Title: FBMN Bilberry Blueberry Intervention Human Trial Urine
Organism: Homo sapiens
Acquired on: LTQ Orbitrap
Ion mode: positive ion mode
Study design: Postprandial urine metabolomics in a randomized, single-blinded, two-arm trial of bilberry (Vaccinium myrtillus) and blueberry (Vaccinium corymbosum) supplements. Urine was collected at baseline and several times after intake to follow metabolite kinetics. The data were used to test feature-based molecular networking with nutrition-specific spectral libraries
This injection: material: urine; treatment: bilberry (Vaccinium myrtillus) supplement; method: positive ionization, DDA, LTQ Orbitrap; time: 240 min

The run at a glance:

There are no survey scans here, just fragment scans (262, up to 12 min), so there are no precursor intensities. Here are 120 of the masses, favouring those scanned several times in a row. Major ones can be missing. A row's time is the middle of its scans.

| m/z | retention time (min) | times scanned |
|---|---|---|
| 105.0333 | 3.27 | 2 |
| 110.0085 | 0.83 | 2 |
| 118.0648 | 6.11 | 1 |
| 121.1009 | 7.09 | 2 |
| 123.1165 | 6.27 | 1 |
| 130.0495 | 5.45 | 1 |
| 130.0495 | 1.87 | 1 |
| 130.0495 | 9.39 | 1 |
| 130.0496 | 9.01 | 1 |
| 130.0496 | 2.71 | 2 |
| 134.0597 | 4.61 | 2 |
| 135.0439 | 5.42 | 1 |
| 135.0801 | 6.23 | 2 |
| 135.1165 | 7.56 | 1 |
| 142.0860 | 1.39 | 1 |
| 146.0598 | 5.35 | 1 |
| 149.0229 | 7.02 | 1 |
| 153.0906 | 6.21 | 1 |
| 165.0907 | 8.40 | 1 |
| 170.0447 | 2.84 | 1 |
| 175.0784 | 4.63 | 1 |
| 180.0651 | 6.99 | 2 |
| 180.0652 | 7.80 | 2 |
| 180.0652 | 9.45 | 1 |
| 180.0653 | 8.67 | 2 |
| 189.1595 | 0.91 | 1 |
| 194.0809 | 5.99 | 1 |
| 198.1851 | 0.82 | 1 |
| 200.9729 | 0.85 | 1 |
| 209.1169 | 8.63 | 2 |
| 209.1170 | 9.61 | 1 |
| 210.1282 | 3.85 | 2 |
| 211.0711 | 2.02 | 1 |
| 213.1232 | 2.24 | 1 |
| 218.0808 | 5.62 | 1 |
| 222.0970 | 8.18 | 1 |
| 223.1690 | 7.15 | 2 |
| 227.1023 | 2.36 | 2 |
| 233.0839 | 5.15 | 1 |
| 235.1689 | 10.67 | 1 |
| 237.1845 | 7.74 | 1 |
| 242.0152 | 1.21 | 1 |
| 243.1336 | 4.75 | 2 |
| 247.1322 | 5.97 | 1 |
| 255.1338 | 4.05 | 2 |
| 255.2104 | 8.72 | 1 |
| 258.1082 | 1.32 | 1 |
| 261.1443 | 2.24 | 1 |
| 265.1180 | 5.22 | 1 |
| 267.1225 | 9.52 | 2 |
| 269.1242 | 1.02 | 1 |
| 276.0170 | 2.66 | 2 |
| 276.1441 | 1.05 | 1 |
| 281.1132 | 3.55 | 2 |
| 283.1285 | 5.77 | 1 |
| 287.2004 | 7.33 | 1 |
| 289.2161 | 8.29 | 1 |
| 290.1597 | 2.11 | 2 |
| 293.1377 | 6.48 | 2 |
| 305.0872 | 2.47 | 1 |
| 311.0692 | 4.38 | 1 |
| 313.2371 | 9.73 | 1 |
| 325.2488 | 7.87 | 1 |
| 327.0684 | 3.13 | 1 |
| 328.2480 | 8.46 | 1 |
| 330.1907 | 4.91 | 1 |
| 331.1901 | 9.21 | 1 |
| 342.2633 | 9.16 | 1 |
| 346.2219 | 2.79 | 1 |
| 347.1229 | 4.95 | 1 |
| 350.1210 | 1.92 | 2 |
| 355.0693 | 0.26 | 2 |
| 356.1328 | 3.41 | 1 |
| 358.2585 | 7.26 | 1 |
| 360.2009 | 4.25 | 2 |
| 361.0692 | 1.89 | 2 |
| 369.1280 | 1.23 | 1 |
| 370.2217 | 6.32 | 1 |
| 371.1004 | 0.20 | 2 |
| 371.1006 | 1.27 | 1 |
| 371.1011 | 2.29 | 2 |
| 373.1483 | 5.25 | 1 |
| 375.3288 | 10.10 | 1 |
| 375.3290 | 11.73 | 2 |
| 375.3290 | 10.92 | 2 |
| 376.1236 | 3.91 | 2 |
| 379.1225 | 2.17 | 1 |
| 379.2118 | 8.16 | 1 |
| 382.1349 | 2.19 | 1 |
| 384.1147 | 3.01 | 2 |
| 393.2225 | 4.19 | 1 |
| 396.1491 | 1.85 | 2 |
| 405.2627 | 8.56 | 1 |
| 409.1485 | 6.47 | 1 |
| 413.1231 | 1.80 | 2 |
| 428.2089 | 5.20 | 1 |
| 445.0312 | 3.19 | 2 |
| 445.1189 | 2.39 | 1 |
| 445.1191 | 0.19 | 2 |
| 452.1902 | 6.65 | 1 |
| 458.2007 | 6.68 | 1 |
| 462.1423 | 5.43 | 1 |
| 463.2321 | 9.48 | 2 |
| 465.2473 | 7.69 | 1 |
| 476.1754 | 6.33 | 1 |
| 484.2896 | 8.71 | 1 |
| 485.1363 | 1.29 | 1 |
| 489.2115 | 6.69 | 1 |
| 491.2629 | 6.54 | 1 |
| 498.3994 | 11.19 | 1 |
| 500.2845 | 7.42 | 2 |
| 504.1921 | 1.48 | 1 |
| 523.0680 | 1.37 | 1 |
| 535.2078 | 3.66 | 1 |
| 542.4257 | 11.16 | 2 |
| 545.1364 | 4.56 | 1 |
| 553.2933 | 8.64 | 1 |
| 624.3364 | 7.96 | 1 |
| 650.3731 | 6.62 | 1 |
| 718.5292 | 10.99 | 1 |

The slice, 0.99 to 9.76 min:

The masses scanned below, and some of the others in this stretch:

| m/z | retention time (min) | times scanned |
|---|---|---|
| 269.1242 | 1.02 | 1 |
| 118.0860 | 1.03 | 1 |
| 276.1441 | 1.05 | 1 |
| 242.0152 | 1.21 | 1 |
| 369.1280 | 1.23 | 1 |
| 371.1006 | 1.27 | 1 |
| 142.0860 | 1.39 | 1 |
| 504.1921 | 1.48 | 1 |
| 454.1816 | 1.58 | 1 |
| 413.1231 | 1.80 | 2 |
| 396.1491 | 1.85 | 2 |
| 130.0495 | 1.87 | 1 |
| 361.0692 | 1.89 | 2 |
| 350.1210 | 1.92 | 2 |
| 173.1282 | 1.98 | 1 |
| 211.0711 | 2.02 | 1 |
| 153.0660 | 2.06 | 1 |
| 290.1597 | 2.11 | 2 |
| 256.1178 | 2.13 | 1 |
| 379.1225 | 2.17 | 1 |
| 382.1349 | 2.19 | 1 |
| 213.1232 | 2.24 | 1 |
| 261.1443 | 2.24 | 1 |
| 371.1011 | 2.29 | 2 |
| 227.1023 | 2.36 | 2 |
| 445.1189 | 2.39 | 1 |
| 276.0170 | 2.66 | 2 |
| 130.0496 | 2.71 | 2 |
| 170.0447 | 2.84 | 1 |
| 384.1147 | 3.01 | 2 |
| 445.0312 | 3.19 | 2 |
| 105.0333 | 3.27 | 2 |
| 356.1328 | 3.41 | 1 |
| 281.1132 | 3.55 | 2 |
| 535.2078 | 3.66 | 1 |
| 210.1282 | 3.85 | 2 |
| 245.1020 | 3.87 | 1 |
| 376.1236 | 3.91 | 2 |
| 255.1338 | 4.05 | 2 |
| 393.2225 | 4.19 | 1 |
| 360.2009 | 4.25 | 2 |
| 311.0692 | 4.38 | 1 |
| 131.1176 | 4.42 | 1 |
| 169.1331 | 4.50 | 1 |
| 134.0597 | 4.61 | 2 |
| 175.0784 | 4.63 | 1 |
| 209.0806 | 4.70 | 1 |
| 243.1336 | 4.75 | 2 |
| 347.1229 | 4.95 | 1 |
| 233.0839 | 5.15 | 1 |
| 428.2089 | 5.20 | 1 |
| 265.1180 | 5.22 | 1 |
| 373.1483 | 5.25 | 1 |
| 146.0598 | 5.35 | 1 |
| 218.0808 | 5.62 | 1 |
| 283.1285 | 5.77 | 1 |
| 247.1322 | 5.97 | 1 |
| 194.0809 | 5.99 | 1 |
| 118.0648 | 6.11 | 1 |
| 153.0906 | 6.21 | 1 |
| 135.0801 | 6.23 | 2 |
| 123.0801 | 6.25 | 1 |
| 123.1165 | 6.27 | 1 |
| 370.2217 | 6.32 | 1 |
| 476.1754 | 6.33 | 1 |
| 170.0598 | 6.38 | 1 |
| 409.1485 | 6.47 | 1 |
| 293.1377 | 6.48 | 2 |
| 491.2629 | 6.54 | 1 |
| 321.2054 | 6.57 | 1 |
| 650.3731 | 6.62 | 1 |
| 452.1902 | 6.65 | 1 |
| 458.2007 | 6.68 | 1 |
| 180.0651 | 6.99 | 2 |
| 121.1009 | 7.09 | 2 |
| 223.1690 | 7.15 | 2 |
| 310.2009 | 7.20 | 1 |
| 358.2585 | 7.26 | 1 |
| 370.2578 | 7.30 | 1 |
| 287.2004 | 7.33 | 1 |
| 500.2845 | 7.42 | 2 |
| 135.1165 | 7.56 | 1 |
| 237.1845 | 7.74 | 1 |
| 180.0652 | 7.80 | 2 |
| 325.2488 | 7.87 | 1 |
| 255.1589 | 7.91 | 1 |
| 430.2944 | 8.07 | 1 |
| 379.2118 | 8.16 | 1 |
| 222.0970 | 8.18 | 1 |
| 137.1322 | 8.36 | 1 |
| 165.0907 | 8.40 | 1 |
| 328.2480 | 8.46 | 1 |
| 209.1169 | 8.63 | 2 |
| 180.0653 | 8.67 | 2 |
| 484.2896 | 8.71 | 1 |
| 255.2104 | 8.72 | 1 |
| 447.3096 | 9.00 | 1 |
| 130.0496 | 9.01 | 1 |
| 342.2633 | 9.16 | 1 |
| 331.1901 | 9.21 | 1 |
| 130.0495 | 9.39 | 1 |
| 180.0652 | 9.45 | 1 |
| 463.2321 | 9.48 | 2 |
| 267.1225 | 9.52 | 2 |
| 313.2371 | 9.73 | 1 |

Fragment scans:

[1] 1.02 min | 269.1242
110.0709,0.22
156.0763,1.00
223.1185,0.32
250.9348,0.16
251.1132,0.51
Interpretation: C11H17N4O4+; most likely C11H16N4O4 as [M+H]+. No structure assigned. Likely class: Carboxylic acids and derivatives.
Structure candidates for C11H16N4O4 [M+H]+, most likely first:
- Hydroxyprolyl-Histidine, O=C(O)C(Cc1cnc[nH]1)NC(=O)C1CC(O)CN1 (6%)
- N-Acetyl-L-carnosine, CC(=O)NCCC(=O)NC(Cc1cnc[nH]1)C(=O)O (4%)
- not listed (90%)
Peak assignments:
- 251.1132 C11H15N4O3+ (loss of H2O)
- 223.1185 C10H15N4O2+ (loss of CH2O2)
- 156.0763 C6H10N3O2+
- 110.0709 C5H8N3+

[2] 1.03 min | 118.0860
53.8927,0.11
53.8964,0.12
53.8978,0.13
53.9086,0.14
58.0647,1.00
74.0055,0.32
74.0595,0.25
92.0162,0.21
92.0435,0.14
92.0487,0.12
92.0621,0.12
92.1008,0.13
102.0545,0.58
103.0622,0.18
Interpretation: Ion formula C5H12NO2+; adduct and structure open.
Peak assignments:
- 102.0545 C4H8NO2+ (loss of CH4)
- 74.0595 C3H8NO+ (loss of C2H4O)
- 58.0647 C3H8N+ (loss of C2H4O2)

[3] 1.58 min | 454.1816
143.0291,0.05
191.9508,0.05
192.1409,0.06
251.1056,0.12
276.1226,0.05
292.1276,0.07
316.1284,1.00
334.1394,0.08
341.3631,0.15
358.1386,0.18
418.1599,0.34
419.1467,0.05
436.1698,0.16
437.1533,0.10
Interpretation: C20H28N3O9+; most likely C20H27N3O9 as [M+H]+. No structure assigned.
Peak assignments:
- 437.1533 C20H25N2O9+ (loss of NH3)
- 436.1698 C20H26N3O8+ (loss of H2O)
- 418.1599 C20H24N3O7+ (loss of 2 H2O)
- 358.1386 C18H20N3O5+
- 334.1394 C16H20N3O5+
- 316.1284 C16H18N3O4+
- 292.1276 C14H18N3O4+
- 276.1226 C15H18NO4+
- 251.1056 C17H15O2+

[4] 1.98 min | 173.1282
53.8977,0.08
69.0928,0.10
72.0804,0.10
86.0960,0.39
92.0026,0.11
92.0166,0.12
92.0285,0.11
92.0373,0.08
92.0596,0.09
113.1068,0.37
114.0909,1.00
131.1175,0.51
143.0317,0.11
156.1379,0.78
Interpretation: C8H17N2O2+; most likely C8H16N2O2 as [M+H]+. No structure assigned. Likely class: Carboxylic acids and derivatives.
Peak assignments:
- 131.1175 C6H15N2O+ (loss of C2H2O)
- 114.0909 C6H12NO+ (loss of C2H5NO)
- 113.1068 C6H13N2+ (loss of C2H4O2)
- 86.0960 C5H12N+ (loss of C3H5NO2)
- 72.0804 C4H10N+

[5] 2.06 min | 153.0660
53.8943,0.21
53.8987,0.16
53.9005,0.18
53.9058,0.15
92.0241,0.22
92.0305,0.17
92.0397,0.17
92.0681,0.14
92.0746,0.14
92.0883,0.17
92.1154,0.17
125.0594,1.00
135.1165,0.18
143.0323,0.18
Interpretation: C7H9N2O2+; most likely C7H8N2O2 as [M+H]+. No structure assigned. Much of the strong signal is not assigned to this ion.

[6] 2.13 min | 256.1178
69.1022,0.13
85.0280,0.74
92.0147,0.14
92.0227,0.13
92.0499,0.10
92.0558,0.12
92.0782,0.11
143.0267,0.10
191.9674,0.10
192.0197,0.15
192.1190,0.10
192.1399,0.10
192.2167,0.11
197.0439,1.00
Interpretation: Ion formula C12H18NO5+; adduct and structure open.
Peak assignments:
- 197.0439 C9H9O5+ (loss of C3H9N)
- 92.0499 C6H6N+
- 85.0280 C4H5O2+

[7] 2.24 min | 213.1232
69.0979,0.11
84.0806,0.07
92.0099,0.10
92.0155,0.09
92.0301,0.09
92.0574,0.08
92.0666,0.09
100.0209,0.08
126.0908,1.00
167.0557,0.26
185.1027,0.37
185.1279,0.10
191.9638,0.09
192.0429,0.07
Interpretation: Best ion formula, uncertain: C10H17N2O3+.
Peak assignments:
- 185.1279 C9H17N2O2+ (loss of CO)
- 126.0908 C7H12NO+ (loss of C3H5NO2)
- 84.0806 C5H10N+

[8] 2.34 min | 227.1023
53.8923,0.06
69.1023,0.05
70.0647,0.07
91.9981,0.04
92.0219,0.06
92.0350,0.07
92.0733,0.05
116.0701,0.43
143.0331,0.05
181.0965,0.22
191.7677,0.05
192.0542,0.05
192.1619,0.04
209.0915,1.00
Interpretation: C10H15N2O4+; most likely C10H14N2O4 as [M+H]+. No structure assigned. Likely class: Carboxylic acids and derivatives.
Peak assignments:
- 209.0915 C10H13N2O3+ (loss of H2O)
- 181.0965 C9H13N2O2+ (loss of CH2O2)
- 116.0701 C5H10NO2+
- 92.0350 C2H6NO3+
- 91.9981 CH2NO4+
- 70.0647 C4H8N+

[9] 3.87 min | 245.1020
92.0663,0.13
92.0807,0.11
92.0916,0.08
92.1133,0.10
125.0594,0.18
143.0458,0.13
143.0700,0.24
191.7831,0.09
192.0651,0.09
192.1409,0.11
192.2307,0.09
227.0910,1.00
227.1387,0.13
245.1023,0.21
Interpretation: Best ion formula, uncertain: C11H17O6+.
Peak assignments:
- 245.1023 C11H17O6+ (precursor)
- 227.0910 C11H15O5+ (loss of H2O)
- 143.0700 C7H11O3+
- 125.0594 C7H9O2+

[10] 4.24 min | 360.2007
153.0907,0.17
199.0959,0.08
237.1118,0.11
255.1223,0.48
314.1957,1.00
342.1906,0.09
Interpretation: C17H30NO7+; most likely C17H29NO7 as [M+H]+. No structure assigned.
Peak assignments:
- 342.1906 C17H28NO6+ (loss of H2O)
- 314.1957 C16H28NO5+ (loss of CH2O2)
- 255.1223 C13H19O5+
- 199.0959 C10H15O4+
- 153.0907 C9H13O2+

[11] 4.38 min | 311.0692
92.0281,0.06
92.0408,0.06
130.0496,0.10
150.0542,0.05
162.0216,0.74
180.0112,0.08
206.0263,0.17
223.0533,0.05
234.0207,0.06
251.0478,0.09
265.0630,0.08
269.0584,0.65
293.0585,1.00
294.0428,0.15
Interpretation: C13H15N2O5S+; most likely C13H14N2O5S as [M+H]+. No structure assigned. Likely class: Carboxylic acids and derivatives.
Peak assignments:
- 294.0428 C13H12NO5S+ (loss of NH3)
- 293.0585 C13H13N2O4S+ (loss of H2O)
- 269.0584 C11H13N2O4S+ (loss of C2H2O)
- 265.0630 C12H13N2O3S+ (loss of CH2O2)
- 251.0478 C11H11N2O3S+ (loss of C2H4O2)
- 234.0207 C11H8NO3S+ (loss of C2H7NO2)
- 223.0533 C10H11N2O2S+ (loss of C3H4O3)
- 206.0263 C10H8NO2S+
- 180.0112 C8H6NO2S+
- 162.0216 C5H8NO3S+
- 150.0542 C8H8NO2+
- 130.0496 C5H8NO3+

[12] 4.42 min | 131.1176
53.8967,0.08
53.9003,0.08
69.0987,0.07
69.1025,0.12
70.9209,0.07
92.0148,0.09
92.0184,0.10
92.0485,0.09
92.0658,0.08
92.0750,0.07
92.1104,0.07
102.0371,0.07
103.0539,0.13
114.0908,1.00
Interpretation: C6H15N2O+; most likely C6H14N2O as [M+H]+. No structure assigned.
Peak assignments:
- 114.0908 C6H12NO+ (loss of NH3)

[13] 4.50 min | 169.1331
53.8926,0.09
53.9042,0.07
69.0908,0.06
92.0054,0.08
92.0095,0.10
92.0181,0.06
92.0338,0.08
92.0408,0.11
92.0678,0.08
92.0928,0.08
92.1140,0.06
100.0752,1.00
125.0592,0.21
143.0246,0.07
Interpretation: Best ion formula, uncertain: C9H17N2O+.
Peak assignments:
- 100.0752 C5H10NO+ (loss of C4H7N)

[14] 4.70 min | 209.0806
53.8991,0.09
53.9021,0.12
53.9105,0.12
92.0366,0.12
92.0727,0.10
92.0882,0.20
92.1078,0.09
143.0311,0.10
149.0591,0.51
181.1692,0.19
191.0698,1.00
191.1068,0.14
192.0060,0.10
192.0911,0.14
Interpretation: Ion formula C11H13O4+; adduct and structure open.
Peak assignments:
- 191.0698 C11H11O3+ (loss of H2O)
- 149.0591 C9H9O2+ (loss of C2H4O2)

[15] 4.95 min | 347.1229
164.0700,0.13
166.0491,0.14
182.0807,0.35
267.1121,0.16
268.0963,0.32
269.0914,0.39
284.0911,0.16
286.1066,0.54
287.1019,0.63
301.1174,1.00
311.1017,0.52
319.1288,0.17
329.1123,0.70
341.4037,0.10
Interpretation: C17H19N2O6+; most likely C17H18N2O6 as [M+H]+. No structure assigned.
Peak assignments:
- 329.1123 C17H17N2O5+ (loss of H2O)
- 319.1288 C16H19N2O5+ (loss of CO)
- 311.1017 C17H15N2O4+ (loss of 2 H2O)
- 301.1174 C16H17N2O4+ (loss of CH2O2)
- 287.1019 C15H15N2O4+ (loss of C2H4O2)
- 286.1066 C16H16NO4+ (loss of CH3NO2)
- 284.0911 C16H14NO4+ (loss of CH5NO2)
- 269.0914 C15H13N2O3+ (loss of C2H6O3)
- 268.0963 C16H14NO3+ (loss of CH5NO3)
- 267.1121 C16H15N2O2+ (loss of CH4O4)
- 182.0807 C9H12NO3+
- 166.0491 C8H8NO3+
- 164.0700 C9H10NO2+

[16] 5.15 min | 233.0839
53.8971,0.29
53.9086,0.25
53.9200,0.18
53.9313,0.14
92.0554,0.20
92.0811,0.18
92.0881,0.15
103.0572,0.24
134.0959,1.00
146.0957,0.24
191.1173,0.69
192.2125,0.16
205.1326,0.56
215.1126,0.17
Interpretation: Unknown.

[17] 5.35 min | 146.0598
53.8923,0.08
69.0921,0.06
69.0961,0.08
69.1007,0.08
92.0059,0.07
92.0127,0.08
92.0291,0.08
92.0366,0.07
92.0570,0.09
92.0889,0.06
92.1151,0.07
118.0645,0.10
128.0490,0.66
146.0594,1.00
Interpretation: Ion formula C9H8NO+; adduct and structure open.
Peak assignments:
- 146.0594 C9H8NO+ (precursor)
- 128.0490 C9H6N+ (loss of H2O)
- 118.0645 C8H8N+ (loss of CO)

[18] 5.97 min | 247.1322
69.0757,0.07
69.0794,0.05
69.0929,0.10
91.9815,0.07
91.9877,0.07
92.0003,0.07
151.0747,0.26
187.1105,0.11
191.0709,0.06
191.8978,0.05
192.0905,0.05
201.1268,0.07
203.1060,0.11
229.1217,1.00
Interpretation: Ion formula C15H19O3+; adduct and structure open.
Peak assignments:
- 229.1217 C15H17O2+ (loss of H2O)
- 203.1060 C13H15O2+ (loss of C2H4O)
- 201.1268 C14H17O+ (loss of CH2O2)
- 187.1105 C13H15O+ (loss of C2H4O2)
- 151.0747 C9H11O2+ (loss of C6H8O)

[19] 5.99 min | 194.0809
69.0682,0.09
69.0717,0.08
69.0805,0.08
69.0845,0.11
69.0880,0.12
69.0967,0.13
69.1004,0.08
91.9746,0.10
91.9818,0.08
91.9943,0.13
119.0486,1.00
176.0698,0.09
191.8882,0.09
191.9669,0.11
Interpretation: Ion formula C10H12NO3+; adduct and structure open.
Peak assignments:
- 176.0698 C10H10NO2+ (loss of H2O)
- 119.0486 C8H7O+ (loss of C2H5NO2)

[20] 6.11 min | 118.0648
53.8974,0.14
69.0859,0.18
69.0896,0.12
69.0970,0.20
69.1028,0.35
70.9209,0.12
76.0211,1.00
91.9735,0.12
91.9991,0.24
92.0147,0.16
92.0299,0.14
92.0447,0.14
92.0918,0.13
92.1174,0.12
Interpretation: Best ion formula, uncertain: C8H8N+. May be an in-source fragment. Much of the strong signal is not assigned to this ion.

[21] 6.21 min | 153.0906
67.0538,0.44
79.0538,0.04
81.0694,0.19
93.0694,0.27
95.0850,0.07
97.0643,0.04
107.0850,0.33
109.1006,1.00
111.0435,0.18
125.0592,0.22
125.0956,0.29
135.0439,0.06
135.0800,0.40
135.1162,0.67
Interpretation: Ion formula C9H13O2+; adduct and structure open.
Peak assignments:
- 135.0800 C9H11O+ (loss of H2O)
- 125.0956 C8H13O+ (loss of CO)
- 125.0592 C7H9O2+ (loss of C2H4)
- 111.0435 C6H7O2+ (loss of C3H6)
- 109.1006 C8H13+ (loss of CO2)
- 107.0850 C8H11+ (loss of CH2O2)
- 97.0643 C6H9O+ (loss of C3H4O)
- 95.0850 C7H11+ (loss of C2H2O2)
- 93.0694 C7H9+ (loss of C2H4O2)
- 81.0694 C6H9+ (loss of C3H4O2)
- 79.0538 C6H7+ (loss of C3H6O2)
- 67.0538 C5H7+ (loss of C4H6O2)

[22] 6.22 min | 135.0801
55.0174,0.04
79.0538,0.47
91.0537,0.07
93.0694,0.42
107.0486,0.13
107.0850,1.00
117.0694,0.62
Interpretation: Ion formula C9H11O+; adduct and structure open.
Peak assignments:
- 117.0694 C9H9+ (loss of H2O)
- 107.0850 C8H11+ (loss of CO)
- 107.0486 C7H7O+ (loss of C2H4)
- 93.0694 C7H9+ (loss of C2H2O)
- 91.0537 C7H7+ (loss of C2H4O)
- 79.0538 C6H7+ (loss of C3H4O)
- 55.0174 C3H3O+ (loss of C6H8)

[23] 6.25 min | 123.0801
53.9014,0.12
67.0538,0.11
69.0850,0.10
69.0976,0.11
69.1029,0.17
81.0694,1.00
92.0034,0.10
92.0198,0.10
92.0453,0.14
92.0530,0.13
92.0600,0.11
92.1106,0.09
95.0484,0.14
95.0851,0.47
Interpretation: Ion formula C8H11O+; adduct and structure open.
Peak assignments:
- 95.0851 C7H11+ (loss of CO)
- 95.0484 C6H7O+ (loss of C2H4)
- 81.0694 C6H9+ (loss of C2H2O)
- 67.0538 C5H7+ (loss of C3H4O)

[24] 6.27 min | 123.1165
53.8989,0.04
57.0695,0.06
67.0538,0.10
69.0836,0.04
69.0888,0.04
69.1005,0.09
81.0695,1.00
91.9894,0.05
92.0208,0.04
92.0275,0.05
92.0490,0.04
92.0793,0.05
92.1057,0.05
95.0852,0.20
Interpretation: Ion formula C9H15+; adduct and structure open.
Peak assignments:
- 95.0852 C7H11+ (loss of C2H4)
- 81.0695 C6H9+ (loss of C3H6)
- 67.0538 C5H7+ (loss of C4H8)
- 57.0695 C4H9+ (loss of C5H6)

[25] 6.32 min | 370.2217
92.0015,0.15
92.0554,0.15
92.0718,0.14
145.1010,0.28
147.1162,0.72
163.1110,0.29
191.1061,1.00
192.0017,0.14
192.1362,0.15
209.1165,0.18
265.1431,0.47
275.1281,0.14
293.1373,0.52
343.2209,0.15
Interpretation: Ion formula C19H32NO6+; adduct and structure open.
Peak assignments:
- 293.1373 C16H21O5+
- 275.1281 C16H19O4+
- 265.1431 C15H21O4+
- 209.1165 C12H17O3+
- 191.1061 C12H15O2+
- 163.1110 C11H15O+
- 147.1162 C11H15+
- 145.1010 C11H13+

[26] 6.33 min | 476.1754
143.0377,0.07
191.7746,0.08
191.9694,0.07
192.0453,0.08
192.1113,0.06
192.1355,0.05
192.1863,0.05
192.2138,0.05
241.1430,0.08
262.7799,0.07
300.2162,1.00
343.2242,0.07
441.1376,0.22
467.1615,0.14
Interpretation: Best ion formula, uncertain: C20H30NO12+.

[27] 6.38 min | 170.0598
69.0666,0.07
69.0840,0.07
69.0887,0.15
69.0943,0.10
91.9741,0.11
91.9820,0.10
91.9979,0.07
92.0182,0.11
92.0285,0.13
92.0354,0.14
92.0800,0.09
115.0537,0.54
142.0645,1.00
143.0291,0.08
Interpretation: Ion formula C11H8NO+; adduct and structure open.
Peak assignments:
- 142.0645 C10H8N+ (loss of CO)
- 115.0537 C9H7+ (loss of C2HNO)

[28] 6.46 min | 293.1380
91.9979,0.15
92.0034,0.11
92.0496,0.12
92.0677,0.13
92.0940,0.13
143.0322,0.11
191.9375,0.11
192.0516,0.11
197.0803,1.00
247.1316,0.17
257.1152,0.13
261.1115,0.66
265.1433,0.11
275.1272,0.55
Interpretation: Ion formula C16H21O5+; adduct and structure open.
Structure candidates for C16H20O5 [M+H]+, most likely first:
- Glomeremophilane B, COC12OC(=O)C(C)=C1CC1(C)C(C)C=CC(=O)C1C2O (10%)
- COC12CC(C)C3C(=O)C=C(C)C3(O)CC1=C(C)C(=O)O2 (9%)
- not listed (81%)
Peak assignments:
- 275.1272 C16H19O4+ (loss of H2O)
- 265.1433 C15H21O4+ (loss of CO)
- 261.1115 C15H17O4+ (loss of CH4O)
- 247.1316 C15H19O3+ (loss of CH2O2)
- 197.0803 C10H13O4+ (loss of C6H8O)

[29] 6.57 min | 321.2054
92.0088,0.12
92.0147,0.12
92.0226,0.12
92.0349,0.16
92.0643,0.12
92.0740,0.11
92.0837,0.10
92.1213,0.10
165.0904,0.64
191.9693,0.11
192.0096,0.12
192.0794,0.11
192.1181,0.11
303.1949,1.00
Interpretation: C19H29O4+; most likely C19H28O4 as [M+H]+. No structure assigned.
Structure candidates for C19H28O4 [M+H]+, most likely first:
- 5'-Carboxy-alpha-chromanol, Cc1c(C)c2c(c(C)c1O)CCC(C)(CCCC(C)C(=O)O)O2 (20%)
- not listed (80%)
Peak assignments:
- 303.1949 C19H27O3+ (loss of H2O)
- 165.0904 C10H13O2+

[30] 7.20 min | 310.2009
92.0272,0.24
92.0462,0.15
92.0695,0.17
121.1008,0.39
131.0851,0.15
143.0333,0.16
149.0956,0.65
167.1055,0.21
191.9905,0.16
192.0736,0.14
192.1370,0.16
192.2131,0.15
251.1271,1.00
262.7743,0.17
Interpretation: Ion formula C17H28NO4+; adduct and structure open.
Peak assignments:
- 251.1271 C14H19O4+ (loss of C3H9N)
- 192.1370 C12H18NO+
- 167.1055 C10H15O2+
- 149.0956 C10H13O+
- 131.0851 C10H11+
- 121.1008 C9H13+
- 92.0695 C3H10NO2+

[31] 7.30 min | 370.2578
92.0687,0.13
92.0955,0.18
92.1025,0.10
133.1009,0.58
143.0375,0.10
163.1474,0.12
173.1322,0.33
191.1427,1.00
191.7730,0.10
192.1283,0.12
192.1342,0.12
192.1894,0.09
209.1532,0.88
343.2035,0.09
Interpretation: Ion formula C20H36NO5+; adduct and structure open.
Peak assignments:
- 209.1532 C13H21O2+
- 191.1427 C13H19O+
- 173.1322 C13H17+
- 163.1474 C12H19+
- 133.1009 C10H13+

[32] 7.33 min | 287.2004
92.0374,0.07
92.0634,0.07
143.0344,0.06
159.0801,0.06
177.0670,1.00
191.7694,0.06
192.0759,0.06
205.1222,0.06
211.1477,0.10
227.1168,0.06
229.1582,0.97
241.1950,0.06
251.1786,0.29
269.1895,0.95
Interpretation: C19H27O2+; most likely C19H26O2 as [M+H]+. No structure assigned.
Peak assignments:
- 269.1895 C19H25O+ (loss of H2O)
- 251.1786 C19H23+ (loss of 2 H2O)
- 241.1950 C18H25+ (loss of CH2O2)
- 229.1582 C16H21O+ (loss of C3H6O)
- 211.1477 C16H19+ (loss of C3H8O2)
- 205.1222 C13H17O2+ (loss of C6H10)
- 159.0801 C11H11O+

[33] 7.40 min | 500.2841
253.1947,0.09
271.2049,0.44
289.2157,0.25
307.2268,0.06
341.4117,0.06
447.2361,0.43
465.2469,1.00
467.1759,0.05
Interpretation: C25H42NO9+; most likely C25H38O9 as [M+NH4]+. No structure assigned. Likely class: Steroids and steroid derivatives.
Structure candidates for C25H38O9 [M+NH4]+, most likely first:
- 11-beta-hydroxyandrosterone-3-glucuronide, CC12CC(O)C3C(CCC4CC(OC5OC(C(=O)O)C(O)C(O)C5O)CCC43C)C1CCC2=O (29%)
- CC12CC(O)C3C(CCC4CC(OC(=O)C(O)C(O)C(O)C(O)C=O)CCC43C)C1CCC2=O (5%)
- not listed (66%)
Peak assignments:
- 465.2469 C25H37O8+ (loss of H2O + NH3)
- 447.2361 C25H35O7+ (loss of 2 H2O + NH3)
- 307.2268 C19H31O3+
- 289.2157 C19H29O2+
- 271.2049 C19H27O+
- 253.1947 C19H25+

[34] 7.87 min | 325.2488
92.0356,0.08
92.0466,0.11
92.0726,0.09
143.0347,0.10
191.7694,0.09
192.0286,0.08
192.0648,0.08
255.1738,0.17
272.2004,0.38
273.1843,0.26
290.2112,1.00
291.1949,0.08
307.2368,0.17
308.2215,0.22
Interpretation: Ion formula C18H33N2O3+; adduct and structure open.
Peak assignments:
- 308.2215 C18H30NO3+ (loss of NH3)
- 307.2368 C18H31N2O2+ (loss of H2O)
- 290.2112 C18H28NO2+ (loss of H2O + NH3)
- 272.2004 C18H26NO+ (loss of 2 H2O + NH3)

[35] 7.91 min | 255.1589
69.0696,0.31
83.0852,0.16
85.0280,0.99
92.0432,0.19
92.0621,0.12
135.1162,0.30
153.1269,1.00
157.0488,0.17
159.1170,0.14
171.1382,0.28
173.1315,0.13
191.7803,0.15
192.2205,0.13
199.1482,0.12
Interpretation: Ion formula C14H23O4+; adduct and structure open.
Peak assignments:
- 173.1315 C13H17+
- 171.1382 C10H19O2+ (loss of C4H4O2)
- 159.1170 C12H15+
- 157.0488 C7H9O4+ (loss of C7H14)
- 153.1269 C10H17O+
- 135.1162 C10H15+
- 92.0621 C7H8+•
- 85.0280 C4H5O2+
- 83.0852 C6H11+
- 69.0696 C5H9+

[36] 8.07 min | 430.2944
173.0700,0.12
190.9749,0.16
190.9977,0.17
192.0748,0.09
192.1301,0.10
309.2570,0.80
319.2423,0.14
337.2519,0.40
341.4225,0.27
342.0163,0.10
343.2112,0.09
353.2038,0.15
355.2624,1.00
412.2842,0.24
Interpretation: Ion formula C26H40NO4+; adduct and structure open. Likely class: Steroids and steroid derivatives.
Structure candidates for C26H41NO5 [M+H-H2O]+, most likely first:
- CC(CCC(=O)NCC(=O)O)C1CCC2C3CCC4CC(O)CCC4(C)C3CC(=O)C12C (in silico) (11%)
- not listed (89%)
Peak assignments:
- 412.2842 C26H38NO3+ (loss of H2O)
- 355.2624 C24H35O2+ (loss of C2H5NO2)
- 337.2519 C24H33O+ (loss of C2H7NO3)
- 319.2423 C24H31+
- 309.2570 C23H33+

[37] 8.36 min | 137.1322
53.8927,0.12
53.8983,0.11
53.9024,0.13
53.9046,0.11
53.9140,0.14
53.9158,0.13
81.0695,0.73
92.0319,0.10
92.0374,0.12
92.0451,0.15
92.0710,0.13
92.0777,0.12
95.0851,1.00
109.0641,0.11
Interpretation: Ion formula C10H17+; adduct and structure open.
Structure candidates, most likely first:
- Camphene, C=C1C2CCC(C2)C1(C)C as [M+H]+ (6%)
- beta-Phellandrene, C=C1C=CC(C(C)C)CC1 as [M+H]+ (5%)
- Fenchol, CC12CCC(C1)C(C)(C)C2O as [M+H-H2O]+ (5%)
- not listed (84%)
Peak assignments:
- 95.0851 C7H11+ (loss of C3H6)
- 81.0695 C6H9+ (loss of C4H8)

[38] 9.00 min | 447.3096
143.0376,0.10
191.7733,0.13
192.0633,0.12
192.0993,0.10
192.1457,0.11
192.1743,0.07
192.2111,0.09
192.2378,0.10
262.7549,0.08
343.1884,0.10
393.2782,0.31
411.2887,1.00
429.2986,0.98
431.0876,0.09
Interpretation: C27H43O5+; most likely C27H42O5 as [M+H]+. No structure assigned.
Structure candidates for C27H42O5 [M+H]+, most likely first:
- CC(CCC(=O)O)C1CCC2(C)C3C(=O)CC4C(C)(C)C(O)CCC4(C)C3C(=O)CC12C (18%)
- not listed (82%)
Peak assignments:
- 429.2986 C27H41O4+ (loss of H2O)
- 411.2887 C27H39O3+ (loss of 2 H2O)
- 393.2782 C27H37O2+ (loss of 3 H2O)

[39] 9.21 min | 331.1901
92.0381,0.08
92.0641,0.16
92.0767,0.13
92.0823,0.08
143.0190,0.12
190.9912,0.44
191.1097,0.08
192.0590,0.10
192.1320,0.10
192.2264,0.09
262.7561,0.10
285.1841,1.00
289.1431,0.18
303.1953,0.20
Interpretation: C20H27O4+; most likely C20H26O4 as [M+H]+. No structure assigned.
Peak assignments:
- 303.1953 C19H27O3+ (loss of CO)
- 289.1431 C17H21O4+ (loss of C3H6)
- 285.1841 C19H25O2+ (loss of CH2O2)

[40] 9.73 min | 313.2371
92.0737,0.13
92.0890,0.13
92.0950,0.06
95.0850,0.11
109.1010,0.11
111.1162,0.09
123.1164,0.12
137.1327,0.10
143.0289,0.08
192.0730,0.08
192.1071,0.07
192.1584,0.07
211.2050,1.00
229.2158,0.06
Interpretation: Ion formula C18H33O4+; adduct and structure open.
Peak assignments:
- 229.2158 C14H29O2+ (loss of C4H4O2)
- 211.2050 C14H27O+
- 137.1327 C10H17+
- 123.1164 C9H15+
- 111.1162 C8H15+
- 109.1010 C8H13+
- 95.0850 C7H11+

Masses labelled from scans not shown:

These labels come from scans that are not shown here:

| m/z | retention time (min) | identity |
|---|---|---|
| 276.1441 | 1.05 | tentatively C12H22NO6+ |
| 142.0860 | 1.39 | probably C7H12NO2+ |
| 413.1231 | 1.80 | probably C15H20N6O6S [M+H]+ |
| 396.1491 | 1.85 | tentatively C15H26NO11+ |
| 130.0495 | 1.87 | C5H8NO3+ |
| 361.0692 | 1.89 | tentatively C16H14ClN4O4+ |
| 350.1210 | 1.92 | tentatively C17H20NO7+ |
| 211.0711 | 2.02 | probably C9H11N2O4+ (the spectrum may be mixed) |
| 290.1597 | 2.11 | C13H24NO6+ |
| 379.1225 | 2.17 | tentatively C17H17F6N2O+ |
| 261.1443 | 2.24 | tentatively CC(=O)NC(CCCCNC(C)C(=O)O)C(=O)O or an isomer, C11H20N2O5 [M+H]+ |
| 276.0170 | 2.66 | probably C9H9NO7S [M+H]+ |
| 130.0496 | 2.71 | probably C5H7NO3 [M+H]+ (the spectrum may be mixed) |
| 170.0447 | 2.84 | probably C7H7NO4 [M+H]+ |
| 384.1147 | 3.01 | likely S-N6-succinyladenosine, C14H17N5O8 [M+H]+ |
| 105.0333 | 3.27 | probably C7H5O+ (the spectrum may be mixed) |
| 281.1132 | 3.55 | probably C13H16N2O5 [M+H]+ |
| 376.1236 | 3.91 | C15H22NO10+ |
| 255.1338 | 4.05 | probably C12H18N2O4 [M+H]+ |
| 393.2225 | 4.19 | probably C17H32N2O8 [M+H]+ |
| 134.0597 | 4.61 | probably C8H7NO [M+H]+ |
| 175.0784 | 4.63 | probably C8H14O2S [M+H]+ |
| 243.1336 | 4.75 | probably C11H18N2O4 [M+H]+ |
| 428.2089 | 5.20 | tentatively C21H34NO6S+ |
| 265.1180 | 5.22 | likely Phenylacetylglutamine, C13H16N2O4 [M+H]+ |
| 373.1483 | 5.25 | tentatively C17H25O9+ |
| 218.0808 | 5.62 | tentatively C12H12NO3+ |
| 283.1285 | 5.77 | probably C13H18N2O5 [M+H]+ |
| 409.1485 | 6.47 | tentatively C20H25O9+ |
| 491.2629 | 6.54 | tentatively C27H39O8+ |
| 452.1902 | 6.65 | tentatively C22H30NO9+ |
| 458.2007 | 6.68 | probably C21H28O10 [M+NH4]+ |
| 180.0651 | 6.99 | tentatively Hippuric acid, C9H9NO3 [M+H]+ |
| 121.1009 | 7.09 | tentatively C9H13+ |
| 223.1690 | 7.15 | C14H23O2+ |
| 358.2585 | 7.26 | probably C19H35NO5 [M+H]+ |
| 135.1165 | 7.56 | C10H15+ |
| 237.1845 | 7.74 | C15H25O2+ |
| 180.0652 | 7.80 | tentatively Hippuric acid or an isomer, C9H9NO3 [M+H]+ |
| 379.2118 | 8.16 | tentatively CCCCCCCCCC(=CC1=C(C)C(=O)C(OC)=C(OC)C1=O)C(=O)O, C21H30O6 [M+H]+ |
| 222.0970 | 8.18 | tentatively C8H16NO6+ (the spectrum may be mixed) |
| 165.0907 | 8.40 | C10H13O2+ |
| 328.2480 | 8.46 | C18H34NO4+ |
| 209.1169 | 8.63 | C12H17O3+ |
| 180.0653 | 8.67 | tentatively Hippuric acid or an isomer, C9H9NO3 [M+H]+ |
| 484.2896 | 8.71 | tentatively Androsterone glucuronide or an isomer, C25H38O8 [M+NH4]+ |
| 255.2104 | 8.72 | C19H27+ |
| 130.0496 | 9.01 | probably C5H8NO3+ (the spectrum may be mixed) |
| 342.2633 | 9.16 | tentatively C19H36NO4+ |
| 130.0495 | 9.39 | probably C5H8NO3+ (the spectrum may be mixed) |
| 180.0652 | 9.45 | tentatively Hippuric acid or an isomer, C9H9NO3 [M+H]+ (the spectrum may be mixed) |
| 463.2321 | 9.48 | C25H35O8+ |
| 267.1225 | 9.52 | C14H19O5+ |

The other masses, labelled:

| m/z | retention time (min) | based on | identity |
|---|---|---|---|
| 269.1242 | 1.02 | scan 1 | probably C11H16N4O4 [M+H]+ |
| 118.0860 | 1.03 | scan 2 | C5H12NO2+ |
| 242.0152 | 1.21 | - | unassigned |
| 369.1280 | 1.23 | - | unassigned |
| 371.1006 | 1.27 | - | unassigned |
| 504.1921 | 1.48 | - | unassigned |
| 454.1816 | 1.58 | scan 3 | probably C20H27N3O9 [M+H]+ |
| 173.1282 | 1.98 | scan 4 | probably C8H16N2O2 [M+H]+ |
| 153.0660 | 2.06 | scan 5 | probably C7H8N2O2 [M+H]+ (the spectrum may be mixed) |
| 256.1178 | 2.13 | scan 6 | C12H18NO5+ |
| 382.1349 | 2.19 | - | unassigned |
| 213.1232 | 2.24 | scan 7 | tentatively C10H17N2O3+ |
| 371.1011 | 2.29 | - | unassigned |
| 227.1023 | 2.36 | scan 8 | probably C10H14N2O4 [M+H]+ |
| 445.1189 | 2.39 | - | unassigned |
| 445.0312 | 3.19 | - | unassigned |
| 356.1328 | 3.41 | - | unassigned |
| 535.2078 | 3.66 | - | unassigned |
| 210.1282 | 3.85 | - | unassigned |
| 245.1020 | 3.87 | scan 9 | tentatively C11H17O6+ |
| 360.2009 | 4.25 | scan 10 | probably C17H29NO7 [M+H]+ |
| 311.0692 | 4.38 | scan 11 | probably C13H14N2O5S [M+H]+ |
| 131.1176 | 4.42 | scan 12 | probably C6H14N2O [M+H]+ |
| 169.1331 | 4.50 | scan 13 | tentatively C9H17N2O+ |
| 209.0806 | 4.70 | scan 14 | C11H13O4+ |
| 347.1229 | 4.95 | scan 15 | probably C17H18N2O6 [M+H]+ |
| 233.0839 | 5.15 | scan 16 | unassigned |
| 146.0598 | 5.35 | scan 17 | C9H8NO+ |
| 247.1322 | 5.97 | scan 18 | C15H19O3+ |
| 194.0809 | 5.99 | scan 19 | C10H12NO3+ |
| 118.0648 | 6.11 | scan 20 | tentatively C8H8N+ (the spectrum may be mixed) |
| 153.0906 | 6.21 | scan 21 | C9H13O2+ |
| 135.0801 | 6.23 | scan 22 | C9H11O+ |
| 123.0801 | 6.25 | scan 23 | C8H11O+ |
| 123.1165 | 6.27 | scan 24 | C9H15+ |
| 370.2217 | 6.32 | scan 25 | C19H32NO6+ |
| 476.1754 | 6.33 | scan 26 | tentatively C20H30NO12+ |
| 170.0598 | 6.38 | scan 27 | C11H8NO+ |
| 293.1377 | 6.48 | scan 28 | C16H21O5+ |
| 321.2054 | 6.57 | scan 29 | probably C19H28O4 [M+H]+ |
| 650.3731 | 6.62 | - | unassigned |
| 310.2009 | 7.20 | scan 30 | C17H28NO4+ |
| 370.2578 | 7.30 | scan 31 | C20H36NO5+ |
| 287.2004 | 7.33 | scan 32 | probably C19H26O2 [M+H]+ |
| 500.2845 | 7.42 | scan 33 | probably C25H38O9 [M+NH4]+ |
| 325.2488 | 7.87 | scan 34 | C18H33N2O3+ |
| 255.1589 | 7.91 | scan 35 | C14H23O4+ |
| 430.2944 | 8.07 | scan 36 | C26H40NO4+ |
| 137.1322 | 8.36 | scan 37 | C10H17+ |
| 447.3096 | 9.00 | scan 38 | probably C27H42O5 [M+H]+ |
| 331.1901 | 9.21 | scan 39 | probably C20H26O4 [M+H]+ |
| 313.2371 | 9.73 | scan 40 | C18H33O4+ |